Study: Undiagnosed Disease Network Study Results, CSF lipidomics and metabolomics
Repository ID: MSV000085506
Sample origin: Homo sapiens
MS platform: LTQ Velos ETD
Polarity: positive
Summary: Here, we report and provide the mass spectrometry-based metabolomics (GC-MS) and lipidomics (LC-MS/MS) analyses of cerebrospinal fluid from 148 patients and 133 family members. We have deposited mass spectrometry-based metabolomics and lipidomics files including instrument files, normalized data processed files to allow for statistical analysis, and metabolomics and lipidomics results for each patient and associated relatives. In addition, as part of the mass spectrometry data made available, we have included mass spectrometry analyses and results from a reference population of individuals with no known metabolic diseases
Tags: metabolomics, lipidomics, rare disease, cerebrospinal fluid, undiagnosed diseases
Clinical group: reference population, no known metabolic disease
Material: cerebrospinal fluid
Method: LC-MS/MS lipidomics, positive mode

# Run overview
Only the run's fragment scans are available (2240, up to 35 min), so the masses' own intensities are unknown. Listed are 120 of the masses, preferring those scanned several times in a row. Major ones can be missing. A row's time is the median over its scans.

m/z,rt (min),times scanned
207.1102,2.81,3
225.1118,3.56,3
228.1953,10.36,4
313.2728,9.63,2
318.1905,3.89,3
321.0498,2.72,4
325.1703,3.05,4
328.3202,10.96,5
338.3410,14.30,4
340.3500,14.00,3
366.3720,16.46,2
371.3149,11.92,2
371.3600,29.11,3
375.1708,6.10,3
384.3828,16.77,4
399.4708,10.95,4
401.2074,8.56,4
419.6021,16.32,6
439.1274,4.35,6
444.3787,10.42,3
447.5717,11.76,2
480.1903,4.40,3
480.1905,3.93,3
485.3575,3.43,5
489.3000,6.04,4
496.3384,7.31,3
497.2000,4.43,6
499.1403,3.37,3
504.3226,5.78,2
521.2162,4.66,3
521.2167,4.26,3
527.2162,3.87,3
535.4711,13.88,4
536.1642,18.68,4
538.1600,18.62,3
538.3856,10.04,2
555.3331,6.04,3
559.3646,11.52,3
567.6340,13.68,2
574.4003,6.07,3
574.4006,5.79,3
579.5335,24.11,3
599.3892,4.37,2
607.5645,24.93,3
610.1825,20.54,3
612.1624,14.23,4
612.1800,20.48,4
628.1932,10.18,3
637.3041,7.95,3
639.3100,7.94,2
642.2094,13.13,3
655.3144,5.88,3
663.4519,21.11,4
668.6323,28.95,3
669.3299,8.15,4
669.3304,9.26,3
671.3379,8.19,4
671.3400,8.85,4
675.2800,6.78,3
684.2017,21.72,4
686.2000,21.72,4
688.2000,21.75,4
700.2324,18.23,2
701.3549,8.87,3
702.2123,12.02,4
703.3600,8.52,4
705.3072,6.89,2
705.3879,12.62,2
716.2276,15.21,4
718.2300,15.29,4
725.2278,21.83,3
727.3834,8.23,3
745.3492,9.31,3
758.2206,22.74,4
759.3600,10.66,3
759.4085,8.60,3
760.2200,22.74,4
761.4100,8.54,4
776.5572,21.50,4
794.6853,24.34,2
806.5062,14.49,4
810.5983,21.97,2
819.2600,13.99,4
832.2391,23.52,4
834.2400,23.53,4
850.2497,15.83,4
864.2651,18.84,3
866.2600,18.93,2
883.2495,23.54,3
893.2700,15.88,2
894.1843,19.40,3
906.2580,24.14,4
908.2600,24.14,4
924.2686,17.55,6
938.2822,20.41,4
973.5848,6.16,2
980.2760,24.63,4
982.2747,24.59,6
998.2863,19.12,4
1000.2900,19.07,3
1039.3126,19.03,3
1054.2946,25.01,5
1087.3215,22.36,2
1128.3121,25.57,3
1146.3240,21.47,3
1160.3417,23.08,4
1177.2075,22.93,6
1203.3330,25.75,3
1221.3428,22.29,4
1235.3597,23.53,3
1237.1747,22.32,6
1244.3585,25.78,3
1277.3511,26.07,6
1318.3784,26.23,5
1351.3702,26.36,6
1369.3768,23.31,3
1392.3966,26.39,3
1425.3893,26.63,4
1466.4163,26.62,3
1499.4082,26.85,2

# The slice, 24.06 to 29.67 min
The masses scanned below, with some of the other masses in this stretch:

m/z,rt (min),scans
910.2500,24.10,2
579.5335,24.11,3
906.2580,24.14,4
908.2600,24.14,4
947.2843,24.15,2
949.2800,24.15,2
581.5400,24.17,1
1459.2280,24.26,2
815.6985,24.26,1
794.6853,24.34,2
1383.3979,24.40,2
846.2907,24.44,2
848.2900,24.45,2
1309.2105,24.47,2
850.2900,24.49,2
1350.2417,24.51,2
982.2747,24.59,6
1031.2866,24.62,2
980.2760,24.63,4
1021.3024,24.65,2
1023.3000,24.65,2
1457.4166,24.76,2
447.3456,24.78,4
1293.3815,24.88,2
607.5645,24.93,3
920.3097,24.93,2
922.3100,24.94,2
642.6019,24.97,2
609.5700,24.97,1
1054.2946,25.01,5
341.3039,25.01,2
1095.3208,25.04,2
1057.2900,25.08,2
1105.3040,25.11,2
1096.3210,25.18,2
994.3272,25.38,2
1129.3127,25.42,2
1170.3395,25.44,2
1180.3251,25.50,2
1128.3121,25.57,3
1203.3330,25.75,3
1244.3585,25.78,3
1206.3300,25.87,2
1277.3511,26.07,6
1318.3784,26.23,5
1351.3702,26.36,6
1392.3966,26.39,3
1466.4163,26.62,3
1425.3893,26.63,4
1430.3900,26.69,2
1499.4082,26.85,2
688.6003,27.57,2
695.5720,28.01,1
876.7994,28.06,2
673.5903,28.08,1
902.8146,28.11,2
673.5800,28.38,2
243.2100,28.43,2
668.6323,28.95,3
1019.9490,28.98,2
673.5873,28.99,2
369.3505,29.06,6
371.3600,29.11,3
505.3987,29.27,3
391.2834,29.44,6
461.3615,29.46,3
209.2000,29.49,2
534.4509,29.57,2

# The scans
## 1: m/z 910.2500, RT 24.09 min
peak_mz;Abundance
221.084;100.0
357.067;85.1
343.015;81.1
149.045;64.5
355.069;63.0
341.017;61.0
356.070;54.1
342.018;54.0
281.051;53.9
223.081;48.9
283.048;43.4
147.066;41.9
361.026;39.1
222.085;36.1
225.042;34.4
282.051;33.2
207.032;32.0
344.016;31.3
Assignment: Low-mass fragments fit 149.045 C5H9O5+, 147.066 C6H11O4+.

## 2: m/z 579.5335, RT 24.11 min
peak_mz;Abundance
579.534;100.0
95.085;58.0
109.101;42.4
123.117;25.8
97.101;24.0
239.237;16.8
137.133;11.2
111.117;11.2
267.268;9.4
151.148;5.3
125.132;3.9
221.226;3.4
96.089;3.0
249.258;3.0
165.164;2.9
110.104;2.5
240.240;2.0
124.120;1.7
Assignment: Ion formula probably C37H71O4+.
Fragment ions:
- 579.534 = precursor
- 267.268 = C18H35O+
- 249.258 = C18H33+
- 239.237 = C16H31O+
- 221.226 = C16H29+
- 165.164 = C12H21+
- 151.148 = C11H19+
- 137.133 = C10H17+
- 125.132 = C9H17+
- 123.117 = C9H15+
- 111.117 = C8H15+
- 109.101 = C8H13+
- 97.101 = C7H13+
- 95.085 = C7H11+

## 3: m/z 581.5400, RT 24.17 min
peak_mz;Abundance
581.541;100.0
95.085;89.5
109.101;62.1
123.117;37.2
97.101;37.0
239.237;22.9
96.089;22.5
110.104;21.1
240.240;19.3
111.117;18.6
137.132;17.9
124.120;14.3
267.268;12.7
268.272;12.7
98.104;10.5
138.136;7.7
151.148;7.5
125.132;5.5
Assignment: Ion formula probably C37H71O4+. The selected precursor is its M+2 isotope peak.

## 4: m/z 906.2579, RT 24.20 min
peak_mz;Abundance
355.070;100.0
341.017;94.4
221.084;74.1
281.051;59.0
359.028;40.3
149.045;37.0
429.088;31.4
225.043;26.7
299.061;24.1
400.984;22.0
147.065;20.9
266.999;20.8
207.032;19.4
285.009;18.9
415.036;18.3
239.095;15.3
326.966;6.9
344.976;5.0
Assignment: Low-mass fragments fit 149.045 C5H9O5+, 147.065 C6H11O4+.

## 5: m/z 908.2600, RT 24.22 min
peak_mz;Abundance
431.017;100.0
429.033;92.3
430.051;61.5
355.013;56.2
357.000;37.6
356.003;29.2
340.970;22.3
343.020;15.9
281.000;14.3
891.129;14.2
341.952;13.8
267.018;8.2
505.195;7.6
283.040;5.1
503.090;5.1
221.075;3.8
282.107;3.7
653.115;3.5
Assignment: Reads as siloxane background ion. A better scan would help confirm this.

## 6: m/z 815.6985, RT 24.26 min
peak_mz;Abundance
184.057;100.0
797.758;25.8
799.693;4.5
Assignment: Ion formula C47H96N2O6P+; adduct and structure open. A better scan would help confirm this. Some main peaks are unassigned, so the spectrum may be mixed.

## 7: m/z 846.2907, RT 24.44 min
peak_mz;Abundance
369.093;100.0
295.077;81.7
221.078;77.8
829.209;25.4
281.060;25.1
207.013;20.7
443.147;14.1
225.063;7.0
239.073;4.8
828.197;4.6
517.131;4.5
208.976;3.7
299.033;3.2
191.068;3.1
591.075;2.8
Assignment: Reads as siloxane background ion. A better scan would help confirm this.

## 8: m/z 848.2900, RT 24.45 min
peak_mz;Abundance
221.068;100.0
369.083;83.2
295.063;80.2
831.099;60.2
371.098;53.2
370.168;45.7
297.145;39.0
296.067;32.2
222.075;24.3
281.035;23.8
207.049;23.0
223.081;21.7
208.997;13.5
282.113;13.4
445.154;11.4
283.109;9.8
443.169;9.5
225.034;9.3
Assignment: Reads as siloxane background ion. A better scan would help confirm this.

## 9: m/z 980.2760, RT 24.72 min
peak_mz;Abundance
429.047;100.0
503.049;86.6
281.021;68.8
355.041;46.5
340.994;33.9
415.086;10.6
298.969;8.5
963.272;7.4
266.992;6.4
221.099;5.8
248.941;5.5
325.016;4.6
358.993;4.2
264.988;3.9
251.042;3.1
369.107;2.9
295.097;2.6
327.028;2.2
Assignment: Reads as siloxane background ion. A better scan would help confirm this.

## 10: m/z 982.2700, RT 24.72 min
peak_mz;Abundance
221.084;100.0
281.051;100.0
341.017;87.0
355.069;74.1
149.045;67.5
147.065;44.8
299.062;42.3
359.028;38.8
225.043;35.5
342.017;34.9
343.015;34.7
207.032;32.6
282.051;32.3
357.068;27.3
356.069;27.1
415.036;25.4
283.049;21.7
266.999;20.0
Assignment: Low-mass fragments fit 149.045 C5H9O5+, 147.065 C6H11O4+.

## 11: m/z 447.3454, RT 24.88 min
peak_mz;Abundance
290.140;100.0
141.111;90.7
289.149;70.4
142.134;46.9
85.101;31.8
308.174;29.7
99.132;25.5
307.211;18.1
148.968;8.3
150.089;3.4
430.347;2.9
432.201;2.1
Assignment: Ion formula probably C28H47O4+. Some main peaks are unassigned, so the spectrum may be mixed.

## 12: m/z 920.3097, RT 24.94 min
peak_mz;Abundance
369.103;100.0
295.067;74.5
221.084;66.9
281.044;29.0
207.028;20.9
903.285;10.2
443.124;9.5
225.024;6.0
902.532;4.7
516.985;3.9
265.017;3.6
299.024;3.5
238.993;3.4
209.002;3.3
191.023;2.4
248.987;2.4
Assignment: Reads as siloxane background ion. A better scan would help confirm this.

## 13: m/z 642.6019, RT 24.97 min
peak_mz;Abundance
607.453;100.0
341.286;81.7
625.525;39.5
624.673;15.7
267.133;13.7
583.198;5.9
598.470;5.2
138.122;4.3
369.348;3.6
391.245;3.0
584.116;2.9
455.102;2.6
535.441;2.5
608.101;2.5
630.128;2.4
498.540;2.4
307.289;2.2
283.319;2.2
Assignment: Ion formula probably C39H80NO5+.

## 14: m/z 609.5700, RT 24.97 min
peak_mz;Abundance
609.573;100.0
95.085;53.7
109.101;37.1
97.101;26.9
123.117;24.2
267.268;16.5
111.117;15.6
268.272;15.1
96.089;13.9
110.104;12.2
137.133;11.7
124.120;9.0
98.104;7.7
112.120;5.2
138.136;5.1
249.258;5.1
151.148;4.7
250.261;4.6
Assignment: Candidate ion formulas, none certain: C41H73N2O+ 0.35. Low-mass fragments fit 151.148 C11H19+, 137.133 C10H17+, 123.117 C9H15+, 111.117 C8H15+, 109.101 C8H13+, 97.101 C7H13+, 95.085 C7H11+.

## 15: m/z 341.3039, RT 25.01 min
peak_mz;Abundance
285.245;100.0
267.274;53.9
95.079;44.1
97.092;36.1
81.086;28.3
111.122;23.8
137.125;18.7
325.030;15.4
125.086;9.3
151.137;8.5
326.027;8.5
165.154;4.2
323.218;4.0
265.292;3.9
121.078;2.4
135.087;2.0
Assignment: Ion formula probably C21H41O3+. A better scan would help confirm this. Some main peaks are unassigned, so the spectrum may be mixed.

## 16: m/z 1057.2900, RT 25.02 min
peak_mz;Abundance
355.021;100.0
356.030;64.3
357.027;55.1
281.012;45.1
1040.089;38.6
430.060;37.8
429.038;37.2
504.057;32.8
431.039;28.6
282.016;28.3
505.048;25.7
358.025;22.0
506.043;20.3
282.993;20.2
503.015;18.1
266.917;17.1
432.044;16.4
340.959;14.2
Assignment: Reads as siloxane background ion. A better scan would help confirm this.

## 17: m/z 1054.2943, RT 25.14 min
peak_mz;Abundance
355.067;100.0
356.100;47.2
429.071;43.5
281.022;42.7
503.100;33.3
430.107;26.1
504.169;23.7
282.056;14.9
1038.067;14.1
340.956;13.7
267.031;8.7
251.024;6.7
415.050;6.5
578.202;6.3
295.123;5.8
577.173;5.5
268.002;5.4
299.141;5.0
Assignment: Reads as siloxane background ion. A better scan would help confirm this.

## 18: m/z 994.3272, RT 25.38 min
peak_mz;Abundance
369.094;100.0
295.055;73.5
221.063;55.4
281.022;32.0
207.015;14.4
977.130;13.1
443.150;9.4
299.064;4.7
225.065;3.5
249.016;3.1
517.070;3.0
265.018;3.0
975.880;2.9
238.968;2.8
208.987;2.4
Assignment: Reads as siloxane background ion. A better scan would help confirm this.

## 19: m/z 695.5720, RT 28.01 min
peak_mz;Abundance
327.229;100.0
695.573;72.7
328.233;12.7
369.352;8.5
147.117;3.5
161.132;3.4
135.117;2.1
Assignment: Probably CE 20:4, C47H76O2, as [M+Na]+.
Fragment ions:
- 695.573 = precursor
- 369.352 = C27H45+
- 327.229 = C20H32NaO2+

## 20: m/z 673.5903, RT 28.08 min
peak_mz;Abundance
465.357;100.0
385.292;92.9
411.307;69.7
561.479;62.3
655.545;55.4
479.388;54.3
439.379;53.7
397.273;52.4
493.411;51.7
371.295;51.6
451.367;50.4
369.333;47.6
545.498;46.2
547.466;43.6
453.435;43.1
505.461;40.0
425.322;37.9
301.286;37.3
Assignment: Comes out with scan 19, and the two masses fit one molecule, C47H76O2, as [M+Na]+ there and [M+H]+ here. So this ion is probably C47H77O2+.

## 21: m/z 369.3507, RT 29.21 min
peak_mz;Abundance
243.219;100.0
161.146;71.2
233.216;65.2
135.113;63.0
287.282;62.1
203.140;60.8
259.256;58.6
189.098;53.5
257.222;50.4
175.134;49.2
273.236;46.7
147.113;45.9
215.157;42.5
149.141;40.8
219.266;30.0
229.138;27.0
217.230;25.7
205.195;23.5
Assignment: Ion formula C27H45+; adduct and structure open. A better scan would help confirm this. Some main peaks are unassigned, so the spectrum may be mixed.

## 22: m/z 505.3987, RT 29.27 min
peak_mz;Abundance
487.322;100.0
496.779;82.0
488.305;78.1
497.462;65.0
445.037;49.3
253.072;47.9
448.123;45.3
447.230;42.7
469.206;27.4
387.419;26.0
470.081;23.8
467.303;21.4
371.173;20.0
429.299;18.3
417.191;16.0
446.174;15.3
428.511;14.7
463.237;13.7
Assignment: Ion formula probably C30H53N2O4+. A better scan would help confirm this. Some main peaks are unassigned, so the spectrum may be mixed.

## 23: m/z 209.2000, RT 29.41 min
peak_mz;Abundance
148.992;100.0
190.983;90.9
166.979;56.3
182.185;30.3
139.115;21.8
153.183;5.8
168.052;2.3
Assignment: Reads as siloxane background ion. A better scan would help confirm this.

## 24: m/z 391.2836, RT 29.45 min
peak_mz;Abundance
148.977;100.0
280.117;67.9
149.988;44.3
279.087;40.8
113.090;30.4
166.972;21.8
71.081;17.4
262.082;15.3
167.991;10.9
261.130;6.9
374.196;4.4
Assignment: Ion formula probably C24H39O4+. A better scan would help confirm this. Some main peaks are unassigned, so the spectrum may be mixed.

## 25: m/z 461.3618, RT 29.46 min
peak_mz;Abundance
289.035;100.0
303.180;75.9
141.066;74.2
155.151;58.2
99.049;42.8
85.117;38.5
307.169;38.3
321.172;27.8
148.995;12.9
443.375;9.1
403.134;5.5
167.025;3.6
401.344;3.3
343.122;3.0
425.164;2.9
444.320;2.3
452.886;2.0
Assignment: Ion formula probably C29H49O4+. Another ion of the same compound would help confirm this. Some main peaks are unassigned, so the spectrum may be mixed.

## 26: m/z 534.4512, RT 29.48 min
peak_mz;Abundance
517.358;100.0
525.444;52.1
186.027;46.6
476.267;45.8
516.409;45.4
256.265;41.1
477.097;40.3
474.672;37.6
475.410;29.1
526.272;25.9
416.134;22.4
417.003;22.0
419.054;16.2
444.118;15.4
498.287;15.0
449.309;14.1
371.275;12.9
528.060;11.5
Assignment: Ion formula probably C33H60NO4+. A better scan would help confirm this. Some main peaks are unassigned, so the spectrum may be mixed.

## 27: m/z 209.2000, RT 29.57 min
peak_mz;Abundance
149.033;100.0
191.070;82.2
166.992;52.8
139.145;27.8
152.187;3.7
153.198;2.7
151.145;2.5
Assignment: Ion formula probably C13H25N2+. A better scan would help confirm this. Some main peaks are unassigned, so the spectrum may be mixed.

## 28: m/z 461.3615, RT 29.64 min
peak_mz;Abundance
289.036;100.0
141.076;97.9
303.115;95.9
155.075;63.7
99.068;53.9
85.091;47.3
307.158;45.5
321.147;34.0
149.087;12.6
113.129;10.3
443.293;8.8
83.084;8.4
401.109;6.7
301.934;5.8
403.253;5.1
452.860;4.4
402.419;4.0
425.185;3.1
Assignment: Ion formula probably C29H49O4+. Another ion of the same compound would help confirm this. Some main peaks are unassigned, so the spectrum may be mixed.

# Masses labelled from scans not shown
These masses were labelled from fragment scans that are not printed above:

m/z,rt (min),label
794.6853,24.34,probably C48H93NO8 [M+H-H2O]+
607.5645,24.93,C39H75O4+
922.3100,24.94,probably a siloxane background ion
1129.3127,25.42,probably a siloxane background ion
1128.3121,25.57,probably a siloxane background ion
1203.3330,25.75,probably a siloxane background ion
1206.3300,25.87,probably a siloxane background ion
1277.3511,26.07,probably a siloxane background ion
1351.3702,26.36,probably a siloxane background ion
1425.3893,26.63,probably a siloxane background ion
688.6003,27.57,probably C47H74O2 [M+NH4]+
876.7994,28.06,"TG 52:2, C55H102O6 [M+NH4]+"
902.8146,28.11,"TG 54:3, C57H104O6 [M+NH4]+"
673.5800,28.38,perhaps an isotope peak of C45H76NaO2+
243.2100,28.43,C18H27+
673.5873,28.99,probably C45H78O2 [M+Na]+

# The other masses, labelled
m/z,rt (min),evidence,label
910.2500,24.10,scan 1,unknown
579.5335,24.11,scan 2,tentatively C37H71O4+
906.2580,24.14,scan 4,unknown
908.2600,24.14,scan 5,probably a siloxane background ion
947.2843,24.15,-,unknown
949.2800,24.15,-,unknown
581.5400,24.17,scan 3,perhaps an isotope peak of C37H71O4+
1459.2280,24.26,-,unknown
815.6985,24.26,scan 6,probably C47H96N2O6P+ (the spectrum may be mixed)
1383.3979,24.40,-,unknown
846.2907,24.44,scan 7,probably a siloxane background ion
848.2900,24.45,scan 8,probably a siloxane background ion
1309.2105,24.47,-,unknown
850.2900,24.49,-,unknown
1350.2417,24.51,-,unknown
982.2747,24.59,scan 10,unknown
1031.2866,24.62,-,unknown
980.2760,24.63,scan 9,probably a siloxane background ion
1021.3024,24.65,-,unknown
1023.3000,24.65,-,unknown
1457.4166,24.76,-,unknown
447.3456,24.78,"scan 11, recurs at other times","tentatively C28H47O4+ (the spectrum may be mixed) (perhaps background, or a peak's tail)"
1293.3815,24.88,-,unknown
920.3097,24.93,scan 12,probably a siloxane background ion
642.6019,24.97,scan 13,tentatively C39H80NO5+
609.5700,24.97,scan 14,unknown
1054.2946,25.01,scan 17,probably a siloxane background ion
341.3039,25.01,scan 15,tentatively C21H41O3+ (the spectrum may be mixed)
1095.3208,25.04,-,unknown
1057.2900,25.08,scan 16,probably a siloxane background ion
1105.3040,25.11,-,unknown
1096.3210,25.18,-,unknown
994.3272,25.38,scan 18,probably a siloxane background ion
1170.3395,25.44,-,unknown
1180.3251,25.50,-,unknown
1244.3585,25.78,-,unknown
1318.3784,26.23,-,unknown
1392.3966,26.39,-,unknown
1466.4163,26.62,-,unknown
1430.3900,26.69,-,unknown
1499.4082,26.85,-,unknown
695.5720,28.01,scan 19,"likely CE 20:4, C47H76O2 [M+Na]+"
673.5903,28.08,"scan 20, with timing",probably [M+H]+ of the molecule that gives 695.5720 (likely CE 20:4)
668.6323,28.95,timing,probably [M+NH4]+ of the molecule that gives 673.5873 (C45H78O2)
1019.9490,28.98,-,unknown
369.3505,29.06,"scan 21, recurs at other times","probably C27H45+ (the spectrum may be mixed) (perhaps background, or a peak's tail)"
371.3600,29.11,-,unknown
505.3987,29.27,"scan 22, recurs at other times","tentatively C30H53N2O4+ (the spectrum may be mixed) (perhaps background, or a peak's tail)"
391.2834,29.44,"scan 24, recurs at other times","tentatively C24H39O4+ (the spectrum may be mixed) (perhaps background, or a peak's tail)"
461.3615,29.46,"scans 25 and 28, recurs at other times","tentatively C29H49O4+ (the spectrum may be mixed) (perhaps background, or a peak's tail)"
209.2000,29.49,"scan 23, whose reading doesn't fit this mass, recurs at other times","unknown (perhaps background, or a peak's tail)"
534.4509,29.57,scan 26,tentatively C33H60NO4+ (the spectrum may be mixed)

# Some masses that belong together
- At 28.01 min, 2 masses probably come from one molecule, likely CE 20:4 (C47H76O2): 695.5720 [M+Na]+ and 673.5903 [M+H]+.
- At 28.99 min, 2 masses probably come from one molecule, C45H78O2: 673.5873 [M+Na]+ and 668.6323 [M+NH4]+.